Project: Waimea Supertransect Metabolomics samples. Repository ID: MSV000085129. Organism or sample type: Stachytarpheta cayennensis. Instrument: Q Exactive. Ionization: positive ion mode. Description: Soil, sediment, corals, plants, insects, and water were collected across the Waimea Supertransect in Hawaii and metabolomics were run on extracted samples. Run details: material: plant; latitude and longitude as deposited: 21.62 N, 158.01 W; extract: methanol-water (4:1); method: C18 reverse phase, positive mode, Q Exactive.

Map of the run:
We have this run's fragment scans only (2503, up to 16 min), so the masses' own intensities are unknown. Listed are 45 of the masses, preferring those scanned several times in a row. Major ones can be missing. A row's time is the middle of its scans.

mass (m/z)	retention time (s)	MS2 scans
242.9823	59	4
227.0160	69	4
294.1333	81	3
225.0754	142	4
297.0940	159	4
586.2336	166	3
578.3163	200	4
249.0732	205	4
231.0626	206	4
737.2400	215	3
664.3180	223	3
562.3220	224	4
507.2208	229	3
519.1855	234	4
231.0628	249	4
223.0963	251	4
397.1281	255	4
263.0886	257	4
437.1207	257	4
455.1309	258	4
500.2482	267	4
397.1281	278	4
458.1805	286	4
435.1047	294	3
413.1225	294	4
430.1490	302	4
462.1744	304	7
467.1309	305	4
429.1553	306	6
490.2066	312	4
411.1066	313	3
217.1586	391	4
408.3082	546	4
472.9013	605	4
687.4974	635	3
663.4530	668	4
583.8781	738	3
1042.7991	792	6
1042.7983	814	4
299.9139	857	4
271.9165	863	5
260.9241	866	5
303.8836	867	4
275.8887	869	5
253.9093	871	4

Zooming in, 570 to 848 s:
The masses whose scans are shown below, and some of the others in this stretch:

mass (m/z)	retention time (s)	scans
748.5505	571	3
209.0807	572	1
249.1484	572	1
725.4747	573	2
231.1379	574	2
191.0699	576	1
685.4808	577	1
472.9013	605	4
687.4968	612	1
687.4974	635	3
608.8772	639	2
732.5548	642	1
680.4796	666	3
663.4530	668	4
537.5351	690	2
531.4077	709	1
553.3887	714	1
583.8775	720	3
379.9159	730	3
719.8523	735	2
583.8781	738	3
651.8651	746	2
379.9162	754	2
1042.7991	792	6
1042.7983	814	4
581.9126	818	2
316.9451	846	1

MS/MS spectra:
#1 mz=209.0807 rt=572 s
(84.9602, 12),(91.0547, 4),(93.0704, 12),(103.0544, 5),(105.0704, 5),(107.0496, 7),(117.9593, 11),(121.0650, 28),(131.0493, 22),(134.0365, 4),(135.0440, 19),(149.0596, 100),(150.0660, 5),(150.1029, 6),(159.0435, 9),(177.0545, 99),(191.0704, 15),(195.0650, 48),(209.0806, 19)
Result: The ion is C11H13O4+. Confidence 1.00.
Peak formulas, by exact mass:
- 91.0547 C7H7+
- 93.0704 C7H9+
- 103.0544 C8H7+
- 105.0704 C8H9+
- 107.0496 C7H7O+
- 121.0650 C8H9O+ loss of C3H4O3
- 131.0493 C9H7O+ loss of C2H6O3
- 135.0440 C8H7O2+ loss of C3H6O2
- 149.0596 C9H9O2+ loss of C2H4O2
- 159.0435 C10H7O2+
- 177.0545 C10H9O3+ loss of CH4O
- 191.0704 C11H11O3+ loss of H2O
- 195.0650 C10H11O4+ loss of CH2
- 209.0806 C11H13O4+ precursor

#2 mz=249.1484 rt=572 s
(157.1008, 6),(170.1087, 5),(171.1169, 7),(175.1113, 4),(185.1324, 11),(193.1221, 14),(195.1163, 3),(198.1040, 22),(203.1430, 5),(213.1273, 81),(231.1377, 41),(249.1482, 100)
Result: The ion is C15H21O3+. Confidence 1.00. Likely class: Indanes.
Peak formulas, by exact mass:
- 157.1008 C12H13+ loss of C3H8O3
- 171.1169 C13H15+ loss of C2H6O3
- 175.1113 C12H15O+ loss of C3H6O2
- 185.1324 C14H17+ loss of CH2O2 + H2O
- 193.1221 C12H17O2+ loss of C3H4O
- 195.1163 C15H15+ loss of 3 H2O
- 198.1040 C14H14O+•
- 203.1430 C14H19O+ loss of CH2O2
- 213.1273 C15H17O+ loss of 2 H2O
- 231.1377 C15H19O2+ loss of H2O
- 249.1482 C15H21O3+ precursor

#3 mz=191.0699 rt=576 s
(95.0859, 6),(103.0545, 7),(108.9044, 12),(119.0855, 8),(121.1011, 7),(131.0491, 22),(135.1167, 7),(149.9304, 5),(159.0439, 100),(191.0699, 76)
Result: The ion is C11H11O3+. Confidence 1.00.
Peak formulas, by exact mass:
- 103.0545 C8H7+ loss of C3H4O3
- 119.0855 C9H11+ loss of C2O3
- 131.0491 C9H7O+ loss of C2H4O2
- 159.0439 C10H7O2+ loss of CH4O
- 191.0699 C11H11O3+ precursor

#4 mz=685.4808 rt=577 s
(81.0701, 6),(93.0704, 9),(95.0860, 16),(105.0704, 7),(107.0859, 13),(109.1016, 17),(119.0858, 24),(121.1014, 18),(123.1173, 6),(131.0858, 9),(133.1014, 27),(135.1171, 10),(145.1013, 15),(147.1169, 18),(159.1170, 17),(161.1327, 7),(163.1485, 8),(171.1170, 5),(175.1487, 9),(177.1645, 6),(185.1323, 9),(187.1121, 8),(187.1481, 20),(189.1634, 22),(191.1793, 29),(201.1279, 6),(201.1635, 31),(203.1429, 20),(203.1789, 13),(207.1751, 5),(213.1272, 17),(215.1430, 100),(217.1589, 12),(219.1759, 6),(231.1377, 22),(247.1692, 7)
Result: Fragments with one fitting formula: 171.1170 C13H15+, 163.1485 C12H19+, 161.1327 C12H17+, 159.1170 C12H15+, 147.1169 C11H15+, 145.1013 C11H13+, 135.1171 C10H15+, 133.1014 C10H13+, 131.0858 C10H11+, 123.1173 C9H15+, 121.1014 C9H13+, 119.0858 C9H11+, 109.1016 C8H13+, 107.0859 C8H11+, 105.0704 C8H9+, 95.0860 C7H11+, 93.0704 C7H9+, 81.0701 C6H9+. Candidate ion formulas, none certain: C38H70O8P+ 0.46; C45H65O5+ 0.24.

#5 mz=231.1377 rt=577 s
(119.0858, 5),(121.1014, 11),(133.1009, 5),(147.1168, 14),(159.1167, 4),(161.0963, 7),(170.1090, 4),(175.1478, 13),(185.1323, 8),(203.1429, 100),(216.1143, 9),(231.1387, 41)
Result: The ion is C15H19O2+. Confidence 1.00.
Peak formulas, by exact mass:
- 119.0858 C9H11+
- 121.1014 C9H13+
- 133.1009 C10H13+ loss of C5H6O2
- 147.1168 C11H15+ loss of C4H4O2
- 159.1167 C12H15+ loss of C3H4O2
- 161.0963 C11H13O+ loss of C4H6O
- 175.1478 C13H19+ loss of C2O2
- 185.1323 C14H17+ loss of CH2O2
- 203.1429 C14H19O+ loss of CO
- 231.1387 C15H19O2+ precursor

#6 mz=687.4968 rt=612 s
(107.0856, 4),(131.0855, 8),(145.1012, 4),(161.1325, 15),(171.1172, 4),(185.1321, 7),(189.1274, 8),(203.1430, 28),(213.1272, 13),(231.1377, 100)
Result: Fragments with one fitting formula: 161.1325 C12H17+, 131.0855 C10H11+. Candidate ion formulas, none certain: C45H67O5+ 0.49.

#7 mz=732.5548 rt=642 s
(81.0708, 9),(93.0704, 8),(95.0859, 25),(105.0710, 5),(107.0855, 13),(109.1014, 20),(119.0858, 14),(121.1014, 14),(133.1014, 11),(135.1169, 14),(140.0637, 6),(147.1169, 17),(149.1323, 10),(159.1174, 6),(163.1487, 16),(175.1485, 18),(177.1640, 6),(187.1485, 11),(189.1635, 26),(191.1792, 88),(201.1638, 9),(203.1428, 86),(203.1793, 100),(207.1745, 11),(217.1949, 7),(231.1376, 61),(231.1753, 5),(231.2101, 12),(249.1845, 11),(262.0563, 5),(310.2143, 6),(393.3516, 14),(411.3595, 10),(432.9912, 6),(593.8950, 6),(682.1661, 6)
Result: Fragments with one fitting formula: 163.1487 C12H19+, 159.1174 C12H15+, 149.1323 C11H17+, 147.1169 C11H15+, 135.1169 C10H15+, 133.1014 C10H13+, 121.1014 C9H13+, 119.0858 C9H11+, 109.1014 C8H13+, 107.0855 C8H11+, 95.0859 C7H11+, 93.0704 C7H9+. Candidate ion formulas, none certain: C47H74NO5+ 0.47; C40H79NO8P+ 0.20.

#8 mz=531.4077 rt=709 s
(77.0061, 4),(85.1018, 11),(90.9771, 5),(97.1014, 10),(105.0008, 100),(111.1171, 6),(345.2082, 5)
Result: Ion C30H59O5S+, likely [M+H]+ of C30H58O5S; structure open. Confidence 0.99. Likely class: Carboxylic acids and derivatives.
Peak formulas, by exact mass:
- 77.0061 C2H5OS+
- 85.1018 C6H13+
- 97.1014 C7H13+
- 105.0008 C3H5O2S+
- 111.1171 C8H15+
Chance of each structure for C30H58O5S [M+H]+:
- Didodecyl 3,3'-sulphinylbispropionate, CCCCCCCCCCCCOC(=O)CC[S+]([O-])CCC(=O)OCCCCCCCCCCCC 0.20
- CCCCCCCCCCCCOC(=O)CCSCC(O)C(=O)OCCCCCCCCCCCC 0.07
- CCCCCCCCCCCCOC(=O)CCSCCC(=O)OCCCCCCCCCCCCO (in silico) 0.06
- CCCCCCCCCCCCOC(=O)CCSCCC(=O)OCCCCCCC(O)CCCCC 0.05
- not listed 0.62

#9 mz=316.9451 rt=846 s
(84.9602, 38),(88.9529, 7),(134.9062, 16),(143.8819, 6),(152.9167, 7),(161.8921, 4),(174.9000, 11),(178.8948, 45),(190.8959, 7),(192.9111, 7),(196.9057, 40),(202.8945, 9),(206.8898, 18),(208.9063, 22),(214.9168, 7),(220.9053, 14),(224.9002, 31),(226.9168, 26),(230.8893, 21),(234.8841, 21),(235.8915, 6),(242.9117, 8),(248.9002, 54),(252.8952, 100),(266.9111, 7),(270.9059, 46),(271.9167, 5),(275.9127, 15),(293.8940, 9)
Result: Likely inorganic or metal-containing ion. Confidence 0.65.

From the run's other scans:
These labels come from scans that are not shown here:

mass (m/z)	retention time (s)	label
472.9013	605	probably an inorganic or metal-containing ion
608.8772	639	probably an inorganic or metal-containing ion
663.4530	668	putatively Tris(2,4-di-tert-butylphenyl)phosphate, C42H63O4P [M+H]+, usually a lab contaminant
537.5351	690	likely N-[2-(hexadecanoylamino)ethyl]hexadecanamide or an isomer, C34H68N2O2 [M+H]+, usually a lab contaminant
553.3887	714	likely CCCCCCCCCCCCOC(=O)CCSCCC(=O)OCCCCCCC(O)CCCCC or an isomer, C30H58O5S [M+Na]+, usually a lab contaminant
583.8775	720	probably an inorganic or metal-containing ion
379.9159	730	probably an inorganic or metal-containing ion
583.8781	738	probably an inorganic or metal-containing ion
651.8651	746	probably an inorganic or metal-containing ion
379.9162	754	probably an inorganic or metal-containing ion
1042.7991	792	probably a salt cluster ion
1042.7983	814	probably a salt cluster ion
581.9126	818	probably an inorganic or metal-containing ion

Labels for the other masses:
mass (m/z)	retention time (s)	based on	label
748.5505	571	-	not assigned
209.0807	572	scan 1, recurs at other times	C11H13O4+ (perhaps background, or a peak's tail)
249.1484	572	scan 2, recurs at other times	C15H21O3+ (perhaps background, or a peak's tail)
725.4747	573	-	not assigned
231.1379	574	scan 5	C15H19O2+
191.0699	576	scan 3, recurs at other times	C11H11O3+ (perhaps background, or a peak's tail)
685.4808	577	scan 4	not assigned
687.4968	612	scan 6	not assigned
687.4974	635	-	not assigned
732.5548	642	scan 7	not assigned
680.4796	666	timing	probably [M+NH4]+ of the molecule that gives 663.4530 (putatively Tris(2,4-di-tert-butylphenyl)phosphate), usually a lab contaminant
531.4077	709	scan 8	probably C30H58O5S [M+H]+
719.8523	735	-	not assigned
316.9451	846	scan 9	probably an inorganic or metal-containing ion

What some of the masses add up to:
- At 668 s, 2 masses probably come from one molecule, putatively Tris(2,4-di-tert-butylphenyl)phosphate (C42H63O4P), usually a lab contaminant: 663.4530 [M+H]+ and 680.4796 [M+NH4]+.